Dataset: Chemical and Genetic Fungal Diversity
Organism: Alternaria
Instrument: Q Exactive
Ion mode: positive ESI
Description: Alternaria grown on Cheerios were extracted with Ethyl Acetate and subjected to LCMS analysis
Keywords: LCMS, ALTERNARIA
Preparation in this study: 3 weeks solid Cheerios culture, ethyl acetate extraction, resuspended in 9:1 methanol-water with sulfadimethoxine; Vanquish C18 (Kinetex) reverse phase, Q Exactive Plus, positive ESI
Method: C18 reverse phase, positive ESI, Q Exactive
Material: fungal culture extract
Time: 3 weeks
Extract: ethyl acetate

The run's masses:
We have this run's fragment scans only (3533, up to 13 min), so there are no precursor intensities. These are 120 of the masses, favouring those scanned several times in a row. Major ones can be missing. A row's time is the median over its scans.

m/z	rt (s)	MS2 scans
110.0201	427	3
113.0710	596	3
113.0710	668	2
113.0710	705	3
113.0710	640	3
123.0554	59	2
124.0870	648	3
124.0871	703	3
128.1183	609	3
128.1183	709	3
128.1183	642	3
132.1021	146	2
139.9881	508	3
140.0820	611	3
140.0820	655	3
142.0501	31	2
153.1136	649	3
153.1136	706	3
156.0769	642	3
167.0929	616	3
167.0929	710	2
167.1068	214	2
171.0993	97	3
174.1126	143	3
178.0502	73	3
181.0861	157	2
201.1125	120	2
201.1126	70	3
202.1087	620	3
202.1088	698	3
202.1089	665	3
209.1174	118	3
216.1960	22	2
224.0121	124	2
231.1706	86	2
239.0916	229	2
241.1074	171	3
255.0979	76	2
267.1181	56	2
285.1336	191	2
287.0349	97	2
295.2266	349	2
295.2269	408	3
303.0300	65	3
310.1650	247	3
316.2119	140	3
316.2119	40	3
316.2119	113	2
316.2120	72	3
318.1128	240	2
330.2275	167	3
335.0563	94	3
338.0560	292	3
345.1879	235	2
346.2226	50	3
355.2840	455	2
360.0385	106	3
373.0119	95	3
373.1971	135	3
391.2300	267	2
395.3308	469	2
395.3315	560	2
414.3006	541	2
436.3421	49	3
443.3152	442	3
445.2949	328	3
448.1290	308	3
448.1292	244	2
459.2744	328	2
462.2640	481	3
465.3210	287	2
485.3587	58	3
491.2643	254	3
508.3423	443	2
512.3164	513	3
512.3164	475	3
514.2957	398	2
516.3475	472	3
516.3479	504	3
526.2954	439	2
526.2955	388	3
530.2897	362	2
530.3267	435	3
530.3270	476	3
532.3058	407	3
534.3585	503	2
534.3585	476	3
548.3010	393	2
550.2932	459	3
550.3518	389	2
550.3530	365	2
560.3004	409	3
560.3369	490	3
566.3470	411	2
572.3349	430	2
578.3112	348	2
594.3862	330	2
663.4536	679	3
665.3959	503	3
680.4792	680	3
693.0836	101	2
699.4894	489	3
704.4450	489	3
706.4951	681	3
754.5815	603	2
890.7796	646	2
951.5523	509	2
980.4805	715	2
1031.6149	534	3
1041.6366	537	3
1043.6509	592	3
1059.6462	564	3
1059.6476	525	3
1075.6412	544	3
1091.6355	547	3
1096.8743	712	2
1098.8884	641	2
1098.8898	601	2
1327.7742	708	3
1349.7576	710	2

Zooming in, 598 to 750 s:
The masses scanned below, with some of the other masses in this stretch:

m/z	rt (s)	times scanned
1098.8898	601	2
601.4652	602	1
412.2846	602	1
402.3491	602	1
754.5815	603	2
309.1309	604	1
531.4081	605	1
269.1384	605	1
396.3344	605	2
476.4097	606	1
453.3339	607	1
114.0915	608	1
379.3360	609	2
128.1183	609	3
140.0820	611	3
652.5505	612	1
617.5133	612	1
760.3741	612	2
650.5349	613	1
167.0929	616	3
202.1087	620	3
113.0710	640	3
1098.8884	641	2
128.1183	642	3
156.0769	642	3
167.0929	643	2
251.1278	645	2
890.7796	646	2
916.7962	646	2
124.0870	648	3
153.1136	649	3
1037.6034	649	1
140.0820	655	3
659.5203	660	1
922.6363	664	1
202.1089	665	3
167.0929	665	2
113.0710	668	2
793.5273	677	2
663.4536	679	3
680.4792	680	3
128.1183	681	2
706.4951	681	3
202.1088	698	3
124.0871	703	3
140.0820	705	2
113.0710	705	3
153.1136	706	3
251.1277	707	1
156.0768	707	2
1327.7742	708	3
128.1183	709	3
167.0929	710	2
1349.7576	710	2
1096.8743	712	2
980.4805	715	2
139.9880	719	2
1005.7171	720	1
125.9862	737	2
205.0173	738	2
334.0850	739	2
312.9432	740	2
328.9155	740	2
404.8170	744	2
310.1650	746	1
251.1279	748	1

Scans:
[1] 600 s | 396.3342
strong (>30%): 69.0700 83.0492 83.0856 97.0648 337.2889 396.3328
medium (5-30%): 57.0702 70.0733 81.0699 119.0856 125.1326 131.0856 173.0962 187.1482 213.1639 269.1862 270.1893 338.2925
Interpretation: By mass alone: 131.0856 C10H11+, 125.1326 C9H17+, 119.0856 C9H11+, 97.0648 C6H9O+, 83.0856 C6H11+, 83.0492 C5H7O+, 81.0699 C6H9+, 69.0700 C5H9+, 57.0702 C4H9+.

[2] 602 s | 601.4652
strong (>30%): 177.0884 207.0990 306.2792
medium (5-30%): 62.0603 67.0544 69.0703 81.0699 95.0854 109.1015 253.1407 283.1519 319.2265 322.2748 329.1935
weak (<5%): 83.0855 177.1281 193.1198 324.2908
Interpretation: By mass alone: 109.1015 C8H13+, 95.0854 C7H11+, 81.0699 C6H9+, 69.0703 C5H9+, 67.0544 C5H7+, 62.0603 C2H8NO+.

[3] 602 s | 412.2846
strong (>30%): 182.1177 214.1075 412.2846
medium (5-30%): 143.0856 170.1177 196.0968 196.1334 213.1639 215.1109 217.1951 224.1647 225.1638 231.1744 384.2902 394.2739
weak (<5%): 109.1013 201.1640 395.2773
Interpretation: Ion formula C26H38NO3+; adduct and structure open. Likely class: Prenol lipids.
Peaks: 412.2846 precursor; 394.2739 C26H36NO2+ (loss of H2O); 384.2902 C25H38NO2+ (loss of CO); 231.1744 C16H23O+; 225.1638 C17H21+; 224.1647 C13H22NO2+; 217.1951 C16H25+; 213.1639 C16H21+; 201.1640 C15H21+; 196.1334 C11H18NO2+; 196.0968 C10H14NO3+; 182.1177 C10H16NO2+; 170.1177 C9H16NO2+; 143.0856 C11H11+; 109.1013 C8H13+

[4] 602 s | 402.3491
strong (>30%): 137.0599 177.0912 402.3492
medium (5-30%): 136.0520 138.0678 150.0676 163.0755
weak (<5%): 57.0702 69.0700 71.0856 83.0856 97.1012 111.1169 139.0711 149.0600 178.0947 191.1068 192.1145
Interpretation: By mass alone: 137.0599 C8H9O2+, 69.0700 C5H9+, 57.0702 C4H9+.

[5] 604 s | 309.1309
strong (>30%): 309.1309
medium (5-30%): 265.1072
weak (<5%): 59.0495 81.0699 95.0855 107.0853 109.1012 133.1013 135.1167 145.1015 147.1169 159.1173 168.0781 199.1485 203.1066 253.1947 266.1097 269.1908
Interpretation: Likely formula C14H22O6 ([M+Na]+, ion C14H22NaO6+). This scan alone may not settle the call.
Peaks: 309.1309 precursor; 203.1066 C13H15O2+; 168.0781 C9H12O3+•; 159.1173 C12H15+; 147.1169 C11H15+; 145.1015 C11H13+; 135.1167 C10H15+; 133.1013 C10H13+; 109.1012 C8H13+; 107.0853 C8H11+; 95.0855 C7H11+; 81.0699 C6H9+; 59.0495 C3H7O+

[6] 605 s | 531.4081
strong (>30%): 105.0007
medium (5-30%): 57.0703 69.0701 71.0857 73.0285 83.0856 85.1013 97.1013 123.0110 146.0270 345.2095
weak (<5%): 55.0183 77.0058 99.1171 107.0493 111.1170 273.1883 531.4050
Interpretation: [M+H]+ of C30H58O5S; probably CCCCCCCCCCCCOC(=O)CCSCCC(=O)OCCCCCCC(O)CCCCC or a near isomer. Likely class: Carboxylic acids and derivatives.
Peaks: 531.4050 precursor; 345.2095 C18H33O4S+; 123.0110 C3H7O3S+; 111.1170 C8H15+; 107.0493 C7H7O+; 105.0007 C3H5O2S+; 97.1013 C7H13+; 85.1013 C6H13+; 83.0856 C6H11+; 77.0058 C2H5OS+; 73.0285 C3H5O2+; 71.0857 C5H11+; 69.0701 C5H9+; 57.0703 C4H9+

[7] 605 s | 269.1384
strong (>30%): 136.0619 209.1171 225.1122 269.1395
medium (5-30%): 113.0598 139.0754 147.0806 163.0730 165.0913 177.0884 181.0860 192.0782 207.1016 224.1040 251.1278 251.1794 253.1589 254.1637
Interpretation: Neutral losses: H2O to 251.1278, C2H4O2 to 209.1171. By mass alone: 165.0913 C10H13O2+, 113.0598 C6H9O2+.

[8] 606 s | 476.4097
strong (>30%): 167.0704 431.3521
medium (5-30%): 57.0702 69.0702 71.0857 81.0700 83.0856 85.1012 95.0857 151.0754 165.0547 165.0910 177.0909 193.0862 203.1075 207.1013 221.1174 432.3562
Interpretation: Best ion formula, uncertain: C30H54NO3+. This spectrum alone may not be enough to confirm it.
Peaks: 431.3521 C28H47O3+ (loss of C2H7N); 221.1174 C13H17O3+; 207.1013 C12H15O3+; 203.1075 C13H15O2+; 193.0862 C11H13O3+; 177.0909 C11H13O2+; 167.0704 C9H11O3+; 165.0910 C10H13O2+; 165.0547 C9H9O3+; 151.0754 C9H11O2+; 95.0857 C7H11+; 85.1012 C6H13+; 83.0856 C6H11+; 81.0700 C6H9+; 71.0857 C5H11+; 69.0702 C5H9+; 57.0702 C4H9+

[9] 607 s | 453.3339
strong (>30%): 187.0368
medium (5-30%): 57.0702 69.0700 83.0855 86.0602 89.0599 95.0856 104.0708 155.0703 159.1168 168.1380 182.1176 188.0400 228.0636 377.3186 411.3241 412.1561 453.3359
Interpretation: By mass alone: 168.1380 C10H18NO+, 159.1168 C12H15+, 155.0703 C8H11O3+, 104.0708 C4H10NO2+, 95.0856 C7H11+, 89.0599 C4H9O2+, 86.0602 C4H8NO+, 83.0855 C6H11+, 69.0700 C5H9+, 57.0702 C4H9+.

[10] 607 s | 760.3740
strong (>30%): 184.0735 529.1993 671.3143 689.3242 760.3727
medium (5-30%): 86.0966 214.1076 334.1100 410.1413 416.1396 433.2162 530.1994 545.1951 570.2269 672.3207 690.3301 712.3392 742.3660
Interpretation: By mass alone: 86.0966 C5H12N+.

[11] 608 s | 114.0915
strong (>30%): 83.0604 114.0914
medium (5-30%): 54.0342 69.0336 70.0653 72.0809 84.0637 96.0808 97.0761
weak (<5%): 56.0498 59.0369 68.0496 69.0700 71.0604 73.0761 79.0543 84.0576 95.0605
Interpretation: Ion formula C6H12NO+; adduct and structure open.

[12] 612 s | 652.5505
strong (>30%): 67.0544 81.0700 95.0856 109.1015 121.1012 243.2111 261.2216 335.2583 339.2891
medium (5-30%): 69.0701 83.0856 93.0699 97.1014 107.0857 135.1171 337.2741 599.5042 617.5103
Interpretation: Best ion formula, uncertain: C39H74NO6+.
Peaks: 599.5042 C39H67O4+ (loss of 2 H2O + NH3); 339.2891 C21H39O3+; 337.2741 C21H37O3+; 335.2583 C21H35O3+; 261.2216 C18H29O+; 243.2111 C18H27+; 135.1171 C10H15+; 109.1015 C8H13+; 107.0857 C8H11+; 97.1014 C7H13+; 95.0856 C7H11+; 93.0699 C7H9+; 83.0856 C6H11+; 81.0700 C6H9+; 69.0701 C5H9+; 67.0544 C5H7+

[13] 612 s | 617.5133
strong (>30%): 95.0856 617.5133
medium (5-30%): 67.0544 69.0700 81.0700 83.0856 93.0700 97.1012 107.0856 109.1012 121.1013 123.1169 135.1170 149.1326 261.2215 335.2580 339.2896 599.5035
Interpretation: Best ion formula, uncertain: C39H69O5+.
Peaks: 617.5133 precursor; 599.5035 C39H67O4+ (loss of H2O); 339.2896 C21H39O3+; 335.2580 C21H35O3+; 261.2215 C18H29O+; 149.1326 C11H17+; 135.1170 C10H15+; 123.1169 C9H15+; 109.1012 C8H13+; 107.0856 C8H11+; 97.1012 C7H13+; 95.0856 C7H11+; 93.0700 C7H9+; 83.0856 C6H11+; 81.0700 C6H9+; 69.0700 C5H9+; 67.0544 C5H7+

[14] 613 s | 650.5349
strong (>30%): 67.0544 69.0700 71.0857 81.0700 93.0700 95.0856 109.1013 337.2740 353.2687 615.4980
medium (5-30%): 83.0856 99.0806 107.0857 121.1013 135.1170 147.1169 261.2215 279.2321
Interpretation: Best ion formula, uncertain: C39H72NO6+.
Peaks: 615.4980 C39H67O5+ (loss of H2O + NH3); 353.2687 C21H37O4+; 337.2740 C21H37O3+; 279.2321 C18H31O2+; 261.2215 C18H29O+; 147.1169 C11H15+; 135.1170 C10H15+; 109.1013 C8H13+; 107.0857 C8H11+; 99.0806 C6H11O+; 95.0856 C7H11+; 93.0700 C7H9+; 83.0856 C6H11+; 81.0700 C6H9+; 71.0857 C5H11+; 69.0700 C5H9+; 67.0544 C5H7+

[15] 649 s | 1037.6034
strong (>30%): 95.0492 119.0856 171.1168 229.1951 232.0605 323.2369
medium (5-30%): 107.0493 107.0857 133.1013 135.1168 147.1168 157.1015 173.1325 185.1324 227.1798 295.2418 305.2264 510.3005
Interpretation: By mass alone: 173.1325 C13H17+, 171.1168 C13H15+, 157.1015 C12H13+, 147.1168 C11H15+, 135.1168 C10H15+, 133.1013 C10H13+, 119.0856 C9H11+, 107.0857 C8H11+, 107.0493 C7H7O+, 95.0492 C6H7O+.

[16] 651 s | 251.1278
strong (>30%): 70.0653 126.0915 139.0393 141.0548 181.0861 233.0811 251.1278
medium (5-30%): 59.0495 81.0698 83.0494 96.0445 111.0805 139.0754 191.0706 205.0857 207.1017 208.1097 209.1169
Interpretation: Neutral losses: C2H2O to 209.1169, C2H6O to 205.0857. By mass alone: 141.0548 C7H9O3+, 139.0393 C7H7O3+, 126.0915 C7H12NO+, 111.0805 C7H11O+, 83.0494 C5H7O+, 81.0698 C6H9+, 70.0653 C4H8N+, 59.0495 C3H7O+.

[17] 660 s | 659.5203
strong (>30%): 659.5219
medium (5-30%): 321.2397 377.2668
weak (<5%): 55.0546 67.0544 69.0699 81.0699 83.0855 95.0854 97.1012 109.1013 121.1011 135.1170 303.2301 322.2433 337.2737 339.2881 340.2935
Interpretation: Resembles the [M+Na]+ spectrum of DG 36:2 (m/z 643.5272); the precursor differs by +O. So [M+Na]+ of C39H72O6. The scaffold is a hypothesis.
Peaks: 659.5219 precursor; 377.2668 C21H38NaO4+; 339.2881 C19H40NaO3+; 321.2397 C18H34NaO3+; 135.1170 C10H15+; 109.1013 C8H13+; 97.1012 C7H13+; 95.0854 C7H11+; 83.0855 C6H11+; 81.0699 C6H9+; 69.0699 C5H9+; 67.0544 C5H7+

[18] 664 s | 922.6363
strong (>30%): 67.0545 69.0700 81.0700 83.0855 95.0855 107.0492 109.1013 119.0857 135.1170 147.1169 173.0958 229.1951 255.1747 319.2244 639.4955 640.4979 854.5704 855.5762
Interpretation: By mass alone: 147.1169 C11H15+, 135.1170 C10H15+, 119.0857 C9H11+, 109.1013 C8H13+, 107.0492 C7H7O+, 95.0855 C7H11+, 83.0855 C6H11+, 81.0700 C6H9+, 69.0700 C5H9+, 67.0545 C5H7+.

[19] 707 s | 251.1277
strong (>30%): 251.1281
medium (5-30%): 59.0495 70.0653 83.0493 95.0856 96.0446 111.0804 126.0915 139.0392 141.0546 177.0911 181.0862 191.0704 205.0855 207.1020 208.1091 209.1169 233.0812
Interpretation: Neutral losses: C2H2O to 209.1169, C2H6O to 205.0855. By mass alone: 141.0546 C7H9O3+, 139.0392 C7H7O3+, 126.0915 C7H12NO+, 111.0804 C7H11O+, 95.0856 C7H11+, 83.0493 C5H7O+, 70.0653 C4H8N+, 59.0495 C3H7O+.

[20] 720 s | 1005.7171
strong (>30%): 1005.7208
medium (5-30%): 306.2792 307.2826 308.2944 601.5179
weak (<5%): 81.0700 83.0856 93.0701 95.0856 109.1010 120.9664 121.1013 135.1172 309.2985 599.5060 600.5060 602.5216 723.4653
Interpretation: By mass alone: 109.1010 C8H13+, 95.0856 C7H11+, 93.0701 C7H9+, 83.0856 C6H11+, 81.0700 C6H9+.

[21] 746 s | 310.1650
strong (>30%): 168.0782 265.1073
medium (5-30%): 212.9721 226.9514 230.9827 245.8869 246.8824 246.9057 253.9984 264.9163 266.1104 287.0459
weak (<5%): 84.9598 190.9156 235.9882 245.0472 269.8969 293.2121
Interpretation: Best ion formula, uncertain: C16H24NO5+. This ion alone may not settle the call.
Peaks: 265.1073 C14H17O5+ (loss of C2H7N); 168.0782 C9H12O3+•

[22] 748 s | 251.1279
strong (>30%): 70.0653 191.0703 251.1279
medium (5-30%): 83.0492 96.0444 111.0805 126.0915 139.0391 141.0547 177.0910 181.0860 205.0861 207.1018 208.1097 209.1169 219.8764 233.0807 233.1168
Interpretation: Neutral losses: H2O to 233.1168, C2H2O to 209.1169, C2H6O to 205.0861. By mass alone: 141.0547 C7H9O3+, 139.0391 C7H7O3+, 126.0915 C7H12NO+, 111.0805 C7H11O+, 83.0492 C5H7O+, 70.0653 C4H8N+.

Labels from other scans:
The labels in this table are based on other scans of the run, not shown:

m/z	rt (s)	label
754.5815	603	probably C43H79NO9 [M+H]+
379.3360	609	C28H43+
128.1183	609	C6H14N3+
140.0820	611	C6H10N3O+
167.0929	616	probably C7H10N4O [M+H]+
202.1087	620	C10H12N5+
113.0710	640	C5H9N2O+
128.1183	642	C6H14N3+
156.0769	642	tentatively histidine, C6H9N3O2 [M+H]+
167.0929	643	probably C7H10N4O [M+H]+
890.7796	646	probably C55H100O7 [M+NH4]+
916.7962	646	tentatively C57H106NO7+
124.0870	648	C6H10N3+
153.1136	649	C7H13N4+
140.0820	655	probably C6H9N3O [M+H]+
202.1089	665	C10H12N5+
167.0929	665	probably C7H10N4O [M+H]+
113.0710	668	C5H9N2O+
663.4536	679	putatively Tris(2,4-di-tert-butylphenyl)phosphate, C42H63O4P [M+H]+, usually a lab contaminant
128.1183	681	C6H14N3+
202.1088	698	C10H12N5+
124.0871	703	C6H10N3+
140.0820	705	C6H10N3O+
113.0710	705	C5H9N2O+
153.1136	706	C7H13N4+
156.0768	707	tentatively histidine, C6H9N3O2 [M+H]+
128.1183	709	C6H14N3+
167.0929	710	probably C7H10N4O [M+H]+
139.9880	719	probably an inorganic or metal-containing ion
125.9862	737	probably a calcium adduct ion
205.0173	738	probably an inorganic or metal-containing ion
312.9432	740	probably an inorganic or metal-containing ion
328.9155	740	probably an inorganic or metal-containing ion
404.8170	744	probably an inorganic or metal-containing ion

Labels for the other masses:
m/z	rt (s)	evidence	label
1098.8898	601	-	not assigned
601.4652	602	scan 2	not assigned
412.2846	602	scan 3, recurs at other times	C26H38NO3+ (perhaps background, or a peak's tail)
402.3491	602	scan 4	not assigned
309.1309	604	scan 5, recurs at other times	probably C14H22O6 [M+Na]+ (perhaps background, or a peak's tail)
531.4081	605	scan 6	likely CCCCCCCCCCCCOC(=O)CCSCCC(=O)OCCCCCCC(O)CCCCC or an isomer, C30H58O5S [M+H]+, usually a lab contaminant
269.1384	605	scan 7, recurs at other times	not assigned (perhaps background, or a peak's tail)
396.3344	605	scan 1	not assigned
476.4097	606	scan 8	tentatively C30H54NO3+
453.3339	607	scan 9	not assigned
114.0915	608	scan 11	probably C6H12NO+
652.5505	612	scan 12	tentatively C39H74NO6+
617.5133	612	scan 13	tentatively C39H69O5+
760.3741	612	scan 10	not assigned
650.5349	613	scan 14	tentatively C39H72NO6+
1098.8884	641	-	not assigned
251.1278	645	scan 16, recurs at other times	not assigned (perhaps background, or a peak's tail)
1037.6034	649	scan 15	not assigned
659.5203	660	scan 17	probably C39H72O6 [M+Na]+
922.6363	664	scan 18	not assigned
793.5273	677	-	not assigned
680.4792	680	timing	probably [M+NH4]+ of the molecule that gives 663.4536 (putatively Tris(2,4-di-tert-butylphenyl)phosphate), usually a lab contaminant
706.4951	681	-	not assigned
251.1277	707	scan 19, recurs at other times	not assigned (perhaps background, or a peak's tail)
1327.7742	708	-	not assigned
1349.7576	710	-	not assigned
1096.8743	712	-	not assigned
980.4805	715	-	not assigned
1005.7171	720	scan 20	not assigned
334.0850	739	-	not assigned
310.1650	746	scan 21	tentatively C16H24NO5+
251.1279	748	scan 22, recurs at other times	not assigned (perhaps background, or a peak's tail)

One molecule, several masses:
- At 679 s, 2 masses probably come from one molecule, putatively Tris(2,4-di-tert-butylphenyl)phosphate (C42H63O4P), usually a lab contaminant: 663.4536 [M+H]+ and 680.4792 [M+NH4]+.